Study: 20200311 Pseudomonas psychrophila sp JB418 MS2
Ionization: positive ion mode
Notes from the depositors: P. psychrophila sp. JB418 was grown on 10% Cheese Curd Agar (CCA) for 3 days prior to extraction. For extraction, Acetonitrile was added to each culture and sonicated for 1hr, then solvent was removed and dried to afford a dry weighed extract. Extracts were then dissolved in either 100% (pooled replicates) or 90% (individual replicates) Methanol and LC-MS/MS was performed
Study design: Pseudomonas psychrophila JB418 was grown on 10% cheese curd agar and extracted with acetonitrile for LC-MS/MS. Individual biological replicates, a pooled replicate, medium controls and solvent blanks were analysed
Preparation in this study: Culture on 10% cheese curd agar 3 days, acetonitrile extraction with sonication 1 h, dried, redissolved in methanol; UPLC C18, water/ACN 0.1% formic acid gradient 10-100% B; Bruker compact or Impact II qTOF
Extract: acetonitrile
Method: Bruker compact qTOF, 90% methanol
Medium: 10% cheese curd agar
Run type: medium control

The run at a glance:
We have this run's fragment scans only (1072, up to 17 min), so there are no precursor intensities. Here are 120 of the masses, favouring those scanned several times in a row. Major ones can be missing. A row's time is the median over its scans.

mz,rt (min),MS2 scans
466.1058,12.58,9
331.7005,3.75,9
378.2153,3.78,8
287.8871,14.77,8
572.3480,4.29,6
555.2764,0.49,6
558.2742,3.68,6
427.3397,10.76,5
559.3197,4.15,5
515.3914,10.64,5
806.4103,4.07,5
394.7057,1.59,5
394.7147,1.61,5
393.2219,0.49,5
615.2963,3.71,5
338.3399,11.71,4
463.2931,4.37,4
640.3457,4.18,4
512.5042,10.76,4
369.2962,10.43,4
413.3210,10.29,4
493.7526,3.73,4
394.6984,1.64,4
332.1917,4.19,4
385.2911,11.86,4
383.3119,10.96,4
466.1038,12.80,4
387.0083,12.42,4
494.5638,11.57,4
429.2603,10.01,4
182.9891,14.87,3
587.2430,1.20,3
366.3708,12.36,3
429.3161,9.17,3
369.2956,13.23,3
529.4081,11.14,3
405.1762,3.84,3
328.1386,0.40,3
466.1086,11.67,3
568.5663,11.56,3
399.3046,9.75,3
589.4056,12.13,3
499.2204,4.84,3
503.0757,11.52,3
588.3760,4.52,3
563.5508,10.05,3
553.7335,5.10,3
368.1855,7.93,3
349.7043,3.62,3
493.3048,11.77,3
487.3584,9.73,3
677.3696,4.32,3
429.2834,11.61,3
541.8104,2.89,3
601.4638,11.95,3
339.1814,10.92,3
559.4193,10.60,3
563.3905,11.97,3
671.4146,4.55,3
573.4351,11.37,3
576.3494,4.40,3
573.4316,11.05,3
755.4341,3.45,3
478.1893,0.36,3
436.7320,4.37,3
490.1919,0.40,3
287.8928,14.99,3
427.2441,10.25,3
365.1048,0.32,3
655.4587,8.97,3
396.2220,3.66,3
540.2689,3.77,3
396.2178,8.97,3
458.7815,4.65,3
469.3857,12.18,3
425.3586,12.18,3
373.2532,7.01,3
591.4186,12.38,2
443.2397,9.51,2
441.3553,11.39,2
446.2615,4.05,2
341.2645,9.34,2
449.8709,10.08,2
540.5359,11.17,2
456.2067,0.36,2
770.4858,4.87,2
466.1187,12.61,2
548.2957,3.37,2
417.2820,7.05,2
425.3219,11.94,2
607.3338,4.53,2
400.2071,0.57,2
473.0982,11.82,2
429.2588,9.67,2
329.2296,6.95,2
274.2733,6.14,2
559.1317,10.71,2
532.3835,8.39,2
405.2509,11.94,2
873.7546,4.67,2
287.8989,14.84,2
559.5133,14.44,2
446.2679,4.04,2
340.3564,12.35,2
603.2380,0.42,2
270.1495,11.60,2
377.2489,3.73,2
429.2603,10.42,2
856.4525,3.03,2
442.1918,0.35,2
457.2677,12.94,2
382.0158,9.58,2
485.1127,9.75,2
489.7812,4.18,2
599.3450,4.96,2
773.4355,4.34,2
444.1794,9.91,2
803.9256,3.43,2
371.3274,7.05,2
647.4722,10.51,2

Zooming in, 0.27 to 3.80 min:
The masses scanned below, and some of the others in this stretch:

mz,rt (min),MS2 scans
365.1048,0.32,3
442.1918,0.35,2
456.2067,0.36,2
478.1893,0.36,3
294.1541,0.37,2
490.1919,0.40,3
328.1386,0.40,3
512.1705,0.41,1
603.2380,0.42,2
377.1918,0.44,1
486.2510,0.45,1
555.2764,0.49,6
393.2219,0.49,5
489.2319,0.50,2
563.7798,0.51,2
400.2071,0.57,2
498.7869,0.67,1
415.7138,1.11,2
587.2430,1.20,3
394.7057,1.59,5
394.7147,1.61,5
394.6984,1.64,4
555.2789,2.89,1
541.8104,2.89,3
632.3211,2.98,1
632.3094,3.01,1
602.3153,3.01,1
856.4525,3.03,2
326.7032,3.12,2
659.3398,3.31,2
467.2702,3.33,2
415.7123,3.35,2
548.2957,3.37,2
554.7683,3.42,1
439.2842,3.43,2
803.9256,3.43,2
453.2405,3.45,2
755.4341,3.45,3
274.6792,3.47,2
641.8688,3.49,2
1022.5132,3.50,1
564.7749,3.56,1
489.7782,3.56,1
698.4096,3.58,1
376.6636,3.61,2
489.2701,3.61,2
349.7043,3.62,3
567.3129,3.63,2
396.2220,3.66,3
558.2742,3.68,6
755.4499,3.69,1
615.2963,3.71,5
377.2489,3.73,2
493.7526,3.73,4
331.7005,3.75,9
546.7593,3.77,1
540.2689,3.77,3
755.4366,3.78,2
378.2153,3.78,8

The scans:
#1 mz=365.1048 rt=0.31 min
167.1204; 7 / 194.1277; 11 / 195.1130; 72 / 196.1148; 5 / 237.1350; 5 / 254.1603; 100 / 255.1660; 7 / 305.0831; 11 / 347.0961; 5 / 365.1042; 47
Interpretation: Best ion formula, uncertain: C21H17O6+. This scan alone may not settle the call. Some main peaks are unassigned, so the spectrum may be mixed.

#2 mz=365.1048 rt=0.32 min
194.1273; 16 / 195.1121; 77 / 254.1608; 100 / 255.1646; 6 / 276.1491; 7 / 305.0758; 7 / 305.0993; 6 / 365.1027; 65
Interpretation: Best ion formula, uncertain: C21H17O6+. This scan alone may not settle the call. Some main peaks are unassigned, so the spectrum may be mixed.

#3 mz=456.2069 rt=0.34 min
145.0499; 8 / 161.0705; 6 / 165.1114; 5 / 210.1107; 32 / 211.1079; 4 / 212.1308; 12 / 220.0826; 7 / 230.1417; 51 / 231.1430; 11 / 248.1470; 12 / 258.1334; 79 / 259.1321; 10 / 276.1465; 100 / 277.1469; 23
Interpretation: Composition C18H34NO12+; not identified further. Another ion of the same compound would help confirm this.

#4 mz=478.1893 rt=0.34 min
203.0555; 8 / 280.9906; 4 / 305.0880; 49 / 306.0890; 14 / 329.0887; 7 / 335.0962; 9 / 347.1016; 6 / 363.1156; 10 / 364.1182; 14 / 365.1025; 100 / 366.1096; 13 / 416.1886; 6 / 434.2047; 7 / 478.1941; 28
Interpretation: Composition C18H33NNaO12+; not identified further. This scan alone may not settle the call.

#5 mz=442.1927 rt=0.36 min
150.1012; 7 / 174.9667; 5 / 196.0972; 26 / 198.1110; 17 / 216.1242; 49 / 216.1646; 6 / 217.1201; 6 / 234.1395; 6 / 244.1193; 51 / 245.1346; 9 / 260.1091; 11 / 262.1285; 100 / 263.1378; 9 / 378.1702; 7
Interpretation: Ion C17H32NO12+, likely [M+H]+ of C17H31NO12; structure open. (p = 0.81).
Peak assignments:
196.0972 C10H14NO3+
198.1110 C10H16NO3+
216.1242 C10H18NO4+
244.1193 C11H18NO5+
262.1285 C11H20NO6+

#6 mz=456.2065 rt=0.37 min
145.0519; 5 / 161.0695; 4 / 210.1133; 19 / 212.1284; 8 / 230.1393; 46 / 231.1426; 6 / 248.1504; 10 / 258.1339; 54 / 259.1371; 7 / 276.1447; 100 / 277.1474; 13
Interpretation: Ion C18H34NO12+, likely [M+H]+ of C18H33NO12; structure open. (p = 0.99).
Peak assignments:
210.1133 C11H16NO3+
212.1284 C11H18NO3+
230.1393 C11H20NO4+
248.1504 C11H22NO5+
258.1339 C12H20NO5+
276.1447 C12H22NO6+
Candidates for C18H33NO12 [M+H]+, with the chance of each:
CC(C)CC(NCC1(O)OCC(O)C(OC2OC(CO)C(O)C(O)C2O)C1O)C(=O)O (10%)
something else (90%)

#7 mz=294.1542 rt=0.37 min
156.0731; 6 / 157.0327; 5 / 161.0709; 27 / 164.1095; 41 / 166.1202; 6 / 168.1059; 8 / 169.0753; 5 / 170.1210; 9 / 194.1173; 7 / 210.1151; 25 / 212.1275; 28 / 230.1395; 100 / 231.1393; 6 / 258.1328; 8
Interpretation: [M+H]+ of C12H23NO7; a weak lead is CC(C)CC(NC(C=O)C(O)C(O)C(O)CO)C(=O)O or something close to it. (p = 0.56).
Peak assignments:
194.1173 C11H16NO2+
212.1275 C11H18NO3+
230.1395 C11H20NO4+ (CH2O2 + H2O lost)
258.1328 C12H20NO5+ (2 H2O lost)

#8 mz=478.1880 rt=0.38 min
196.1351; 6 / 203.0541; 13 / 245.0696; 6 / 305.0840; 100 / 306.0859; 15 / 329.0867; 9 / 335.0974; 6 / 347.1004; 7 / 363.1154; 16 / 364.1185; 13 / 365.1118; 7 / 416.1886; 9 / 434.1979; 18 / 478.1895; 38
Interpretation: Appears at about the same time as scan 6, and the two masses fit one molecule, C18H33NO12, as [M+H]+ there and [M+Na]+ here. The ion is then C18H33NNaO12+.
Peak assignments:
203.0541 C8H11O6+
305.0840 C10H18NaO9+
335.0974 C13H19O10+
416.1886 C17H31NNaO9+ (CH2O3 lost)
434.1979 C17H33NNaO10+ (CO2 lost)
478.1895 C18H33NNaO12+ precursor

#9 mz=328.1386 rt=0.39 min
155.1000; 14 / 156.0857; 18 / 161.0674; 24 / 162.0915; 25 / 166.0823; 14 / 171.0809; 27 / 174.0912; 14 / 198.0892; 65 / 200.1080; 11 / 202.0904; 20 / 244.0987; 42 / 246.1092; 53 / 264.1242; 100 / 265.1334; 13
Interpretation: Ion C15H22NO7+, likely [M+H]+ of C15H21NO7; structure open. (p = 0.86).
Peak assignments:
162.0915 C10H12NO+
171.0809 C12H11O+
174.0912 C11H12NO+
198.0892 C10H14O4+•
200.1080 C13H14NO+
264.1242 C14H18NO4+ (CH2O2 + H2O lost)

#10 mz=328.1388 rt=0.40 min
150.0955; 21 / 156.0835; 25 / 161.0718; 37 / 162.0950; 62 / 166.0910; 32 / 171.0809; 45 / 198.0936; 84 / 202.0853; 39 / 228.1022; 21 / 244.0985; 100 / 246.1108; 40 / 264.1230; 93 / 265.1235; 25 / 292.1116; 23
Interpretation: Precursor loses CH2O2 + H2O to 264.1230. No formula scored well. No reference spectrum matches.

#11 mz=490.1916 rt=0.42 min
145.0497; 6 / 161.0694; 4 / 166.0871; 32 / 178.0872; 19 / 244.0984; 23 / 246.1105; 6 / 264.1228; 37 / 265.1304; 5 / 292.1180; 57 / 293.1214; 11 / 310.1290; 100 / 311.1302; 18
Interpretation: Ion C21H32NO12+, likely [M+H]+ of C21H31NO12; structure open. (p = 0.98).
Peak assignments:
145.0497 C6H9O4+
166.0871 C9H12NO2+
178.0872 C10H12NO2+
264.1228 C14H18NO4+
292.1180 C15H18NO5+
310.1290 C15H20NO6+
Candidates for C21H31NO12 [M+H]+, with the chance of each:
O=C(O)C(Cc1ccccc1)NCC1(O)OCC(O)C(OC2OC(CO)C(O)C(O)C2O)C1O (24%)
O=C(O)C(Cc1ccccc1)NCC1(O)OC(CO)C(OC2OC(CO)C(O)C(O)C2O)C1O (in silico) (6%)
something else (70%)

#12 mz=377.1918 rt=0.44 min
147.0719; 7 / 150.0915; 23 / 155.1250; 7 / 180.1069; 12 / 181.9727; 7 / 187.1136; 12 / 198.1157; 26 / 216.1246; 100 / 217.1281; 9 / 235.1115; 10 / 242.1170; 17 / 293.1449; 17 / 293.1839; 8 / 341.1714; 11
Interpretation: Precursor loses 2 H2O to 341.1714. Ranked ion formulas (unconfirmed): C16H29N2O8+ 0.16. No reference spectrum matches.

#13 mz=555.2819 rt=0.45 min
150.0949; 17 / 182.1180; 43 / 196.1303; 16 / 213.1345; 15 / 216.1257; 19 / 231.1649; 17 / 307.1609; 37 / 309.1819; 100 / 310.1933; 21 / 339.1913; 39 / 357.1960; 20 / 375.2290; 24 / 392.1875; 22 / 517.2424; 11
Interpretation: No formula scored well. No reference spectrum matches.

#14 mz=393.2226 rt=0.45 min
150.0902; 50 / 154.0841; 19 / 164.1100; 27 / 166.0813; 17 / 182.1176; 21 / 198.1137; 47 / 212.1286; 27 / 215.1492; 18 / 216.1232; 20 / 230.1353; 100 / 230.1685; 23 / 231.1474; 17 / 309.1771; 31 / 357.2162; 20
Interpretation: Best ion formula, uncertain: C17H33N2O8+. This scan alone may not settle the call.

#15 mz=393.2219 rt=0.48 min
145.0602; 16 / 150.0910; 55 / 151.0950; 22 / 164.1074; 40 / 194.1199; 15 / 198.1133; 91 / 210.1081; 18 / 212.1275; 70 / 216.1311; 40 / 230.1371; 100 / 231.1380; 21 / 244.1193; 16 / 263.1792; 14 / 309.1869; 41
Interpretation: Ion C17H33N2O8+, likely [M+H]+ of C17H32N2O8; structure open. This scan alone may not settle the call. (p = 0.76).
Peak assignments:
145.0602 C5H9N2O3+
150.0910 C9H12NO+
164.1074 C10H14NO+
198.1133 C10H16NO3+
212.1275 C11H18NO3+
230.1371 C11H20NO4+
244.1193 C11H18NO5+

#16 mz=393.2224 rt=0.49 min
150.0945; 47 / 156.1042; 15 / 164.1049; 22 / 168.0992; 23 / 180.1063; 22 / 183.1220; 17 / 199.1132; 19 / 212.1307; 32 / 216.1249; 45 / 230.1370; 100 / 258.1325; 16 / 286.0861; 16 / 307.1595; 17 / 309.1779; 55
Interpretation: Ion C17H33N2O8+, likely [M+H]+ of C17H32N2O8; structure open. This scan alone may not settle the call. (p = 0.87).
Peak assignments:
212.1307 C14H16N2+•
216.1249 C13H16N2O+•
230.1370 C11H20NO4+
258.1325 C12H20NO5+

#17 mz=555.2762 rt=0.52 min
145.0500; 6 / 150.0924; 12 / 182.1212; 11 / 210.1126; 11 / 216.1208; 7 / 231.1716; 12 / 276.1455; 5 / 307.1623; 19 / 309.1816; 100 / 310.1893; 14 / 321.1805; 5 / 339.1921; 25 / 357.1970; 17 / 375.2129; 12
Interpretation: Precursor loses C6H12O6 to 375.2129, C12H20O10 to 231.1716. No formula scored well. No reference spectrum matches.

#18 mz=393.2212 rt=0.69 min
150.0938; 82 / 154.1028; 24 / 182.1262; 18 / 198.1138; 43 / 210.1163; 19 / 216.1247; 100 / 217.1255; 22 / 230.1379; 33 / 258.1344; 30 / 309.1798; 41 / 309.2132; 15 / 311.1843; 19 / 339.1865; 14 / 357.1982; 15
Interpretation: Ion C17H33N2O8+, likely [M+H]+ of C17H32N2O8; structure open. This scan alone may not settle the call. (p = 0.86).
Peak assignments:
198.1138 C13H14N2+•
210.1163 C14H14N2+•
216.1247 C13H16N2O+•
230.1379 C11H20NO4+
258.1344 C12H20NO5+
309.1798 C16H25N2O4+

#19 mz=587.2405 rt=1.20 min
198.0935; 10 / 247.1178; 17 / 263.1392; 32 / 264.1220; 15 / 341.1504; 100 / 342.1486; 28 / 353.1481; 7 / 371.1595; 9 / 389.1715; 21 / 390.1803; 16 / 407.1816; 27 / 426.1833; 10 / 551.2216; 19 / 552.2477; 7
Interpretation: Best ion formula, uncertain: C26H39N2O13+. (p = 0.61).
Peak assignments:
247.1178 C11H19O6+
263.1392 C14H19N2O3+
264.1220 C14H18NO4+
389.1715 C20H25N2O6+
407.1816 C20H27N2O7+
551.2216 C26H35N2O11+ (2 H2O lost)

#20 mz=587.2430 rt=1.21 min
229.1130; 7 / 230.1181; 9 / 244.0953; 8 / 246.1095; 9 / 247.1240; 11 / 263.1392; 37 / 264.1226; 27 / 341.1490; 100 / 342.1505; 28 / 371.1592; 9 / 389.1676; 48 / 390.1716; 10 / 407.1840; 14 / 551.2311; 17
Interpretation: Best ion formula, uncertain: C26H39N2O13+. (p = 0.61).
Peak assignments:
230.1181 C14H16NO2+
244.0953 C14H14NO3+
247.1240 C17H15N2+
263.1392 C14H19N2O3+
264.1226 C14H18NO4+
341.1490 C16H23NO7+•

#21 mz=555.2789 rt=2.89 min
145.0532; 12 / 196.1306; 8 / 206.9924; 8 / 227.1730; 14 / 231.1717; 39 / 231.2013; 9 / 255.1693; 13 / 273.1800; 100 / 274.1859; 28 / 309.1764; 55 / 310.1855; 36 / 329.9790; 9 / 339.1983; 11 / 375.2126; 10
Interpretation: Precursor loses C6H12O6 to 375.2126, C12H20O10 to 231.1717. No formula scored well. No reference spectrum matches.

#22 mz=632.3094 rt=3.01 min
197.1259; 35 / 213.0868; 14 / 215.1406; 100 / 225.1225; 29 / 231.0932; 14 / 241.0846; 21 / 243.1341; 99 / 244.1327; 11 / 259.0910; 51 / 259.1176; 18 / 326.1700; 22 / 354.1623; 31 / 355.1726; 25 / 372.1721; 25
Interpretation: Ion C27H46N5O12+, likely [M+H]+ of C27H45N5O12; structure open. (p = 0.89).
Peak assignments:
197.1259 C8H15N5O+•
213.0868 C9H13N2O4+
215.1406 C13H17N3+•
225.1225 C11H17N2O3+
231.0932 C4H15N4O7+
243.1341 C11H19N2O4+
244.1327 C15H18NO2+
326.1700 C15H24N3O5+
354.1623 C11H24N5O8+
372.1721 C11H26N5O9+

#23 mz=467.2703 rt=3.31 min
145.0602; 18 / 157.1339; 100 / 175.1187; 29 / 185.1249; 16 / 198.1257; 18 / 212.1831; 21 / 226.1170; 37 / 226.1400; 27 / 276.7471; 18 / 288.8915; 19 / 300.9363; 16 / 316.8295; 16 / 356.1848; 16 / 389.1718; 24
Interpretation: By mass alone: 157.1339 C8H17N2O+, 145.0602 C5H9N2O3+. No formula scored well. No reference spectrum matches.

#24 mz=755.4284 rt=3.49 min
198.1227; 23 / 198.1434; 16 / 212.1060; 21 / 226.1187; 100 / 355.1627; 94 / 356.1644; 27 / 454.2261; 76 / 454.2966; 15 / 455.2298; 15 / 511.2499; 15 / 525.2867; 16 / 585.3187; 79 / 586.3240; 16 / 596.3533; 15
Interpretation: Best ion formula, uncertain: C34H59N8O11+. This scan alone may not settle the call. (p = 0.50).
Peak assignments:
198.1227 C9H16N3O2+
212.1060 C14H14NO+
226.1187 C10H16N3O3+

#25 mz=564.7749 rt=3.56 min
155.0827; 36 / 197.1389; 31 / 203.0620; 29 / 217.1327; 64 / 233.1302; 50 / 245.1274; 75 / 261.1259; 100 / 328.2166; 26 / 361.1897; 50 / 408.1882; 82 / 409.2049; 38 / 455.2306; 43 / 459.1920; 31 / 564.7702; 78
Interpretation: No formula scored well. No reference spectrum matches.

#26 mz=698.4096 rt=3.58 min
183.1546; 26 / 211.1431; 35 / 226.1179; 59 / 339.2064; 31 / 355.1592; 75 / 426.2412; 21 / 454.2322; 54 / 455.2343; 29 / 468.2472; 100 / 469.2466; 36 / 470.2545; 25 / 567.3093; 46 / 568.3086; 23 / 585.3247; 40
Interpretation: Ion C32H56N7O10+, likely [M+H]+ of C32H55N7O10; structure open. (p = 0.94). Likely class: Carboxylic acids and derivatives.
Peak assignments:
211.1431 C11H19N2O2+
226.1179 C10H16N3O3+
339.2064 C21H27N2O2+
454.2322 C20H32N5O7+
455.2343 C17H35N4O10+
468.2472 C21H34N5O7+
567.3093 C26H43N6O8+

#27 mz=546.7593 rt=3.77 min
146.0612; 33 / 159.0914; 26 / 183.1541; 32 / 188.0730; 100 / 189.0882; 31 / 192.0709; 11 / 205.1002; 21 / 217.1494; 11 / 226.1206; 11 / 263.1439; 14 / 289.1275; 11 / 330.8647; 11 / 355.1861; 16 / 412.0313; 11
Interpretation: By mass alone: 159.0914 C10H11N2+. No formula scored well. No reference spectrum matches.

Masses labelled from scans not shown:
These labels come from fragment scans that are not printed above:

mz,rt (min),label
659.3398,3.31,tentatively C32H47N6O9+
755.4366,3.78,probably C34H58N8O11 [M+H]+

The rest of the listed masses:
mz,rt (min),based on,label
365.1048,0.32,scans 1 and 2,tentatively C21H17O6+ (the spectrum may be mixed)
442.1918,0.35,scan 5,probably C17H31NO12 [M+H]+
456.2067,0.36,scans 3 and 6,probably C18H33NO12 [M+H]+
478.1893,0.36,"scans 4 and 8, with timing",probably [M+Na]+ of the molecule that gives 456.2067 (C18H33NO12)
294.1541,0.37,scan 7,"tentatively CC(C)CC(NC(C=O)C(O)C(O)C(O)CO)C(=O)O or an isomer, C12H23NO7 [M+H]+"
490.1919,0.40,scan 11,probably C21H31NO12 [M+H]+
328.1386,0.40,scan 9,probably C15H21NO7 [M+H]+
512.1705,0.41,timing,probably [M+Na]+ of the molecule that gives 490.1919 (C21H31NO12)
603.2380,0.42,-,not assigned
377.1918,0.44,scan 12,not assigned
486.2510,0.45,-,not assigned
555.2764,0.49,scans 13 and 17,not assigned
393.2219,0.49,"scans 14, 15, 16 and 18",probably C17H32N2O8 [M+H]+
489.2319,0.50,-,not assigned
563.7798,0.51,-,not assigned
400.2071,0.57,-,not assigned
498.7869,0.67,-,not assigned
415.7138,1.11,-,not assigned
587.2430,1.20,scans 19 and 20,tentatively C26H39N2O13+
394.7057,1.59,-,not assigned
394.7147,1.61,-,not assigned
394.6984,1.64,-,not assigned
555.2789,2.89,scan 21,not assigned
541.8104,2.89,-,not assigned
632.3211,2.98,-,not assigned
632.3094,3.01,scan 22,probably C27H45N5O12 [M+H]+
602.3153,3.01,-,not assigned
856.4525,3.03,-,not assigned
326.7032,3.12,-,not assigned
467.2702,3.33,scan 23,not assigned
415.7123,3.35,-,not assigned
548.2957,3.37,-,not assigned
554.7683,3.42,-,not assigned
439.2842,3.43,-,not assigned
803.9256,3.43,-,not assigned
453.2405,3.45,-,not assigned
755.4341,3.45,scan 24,tentatively C34H59N8O11+
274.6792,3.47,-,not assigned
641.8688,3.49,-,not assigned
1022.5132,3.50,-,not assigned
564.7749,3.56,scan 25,not assigned
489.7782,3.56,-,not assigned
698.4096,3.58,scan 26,probably C32H55N7O10 [M+H]+
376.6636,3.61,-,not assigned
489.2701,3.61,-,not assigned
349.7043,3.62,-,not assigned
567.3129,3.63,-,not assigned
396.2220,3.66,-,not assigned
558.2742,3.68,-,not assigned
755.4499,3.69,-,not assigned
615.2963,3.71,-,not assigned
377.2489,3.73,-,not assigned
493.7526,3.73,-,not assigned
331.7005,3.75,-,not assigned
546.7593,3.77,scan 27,not assigned
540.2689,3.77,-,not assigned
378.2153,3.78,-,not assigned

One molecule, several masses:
- At 0.36 min, 2 masses probably come from one molecule, C18H33NO12: 456.2067 [M+H]+ and 478.1893 [M+Na]+.
- At 0.40 min, 2 masses probably come from one molecule, C21H31NO12: 490.1919 [M+H]+ and 512.1705 [M+Na]+.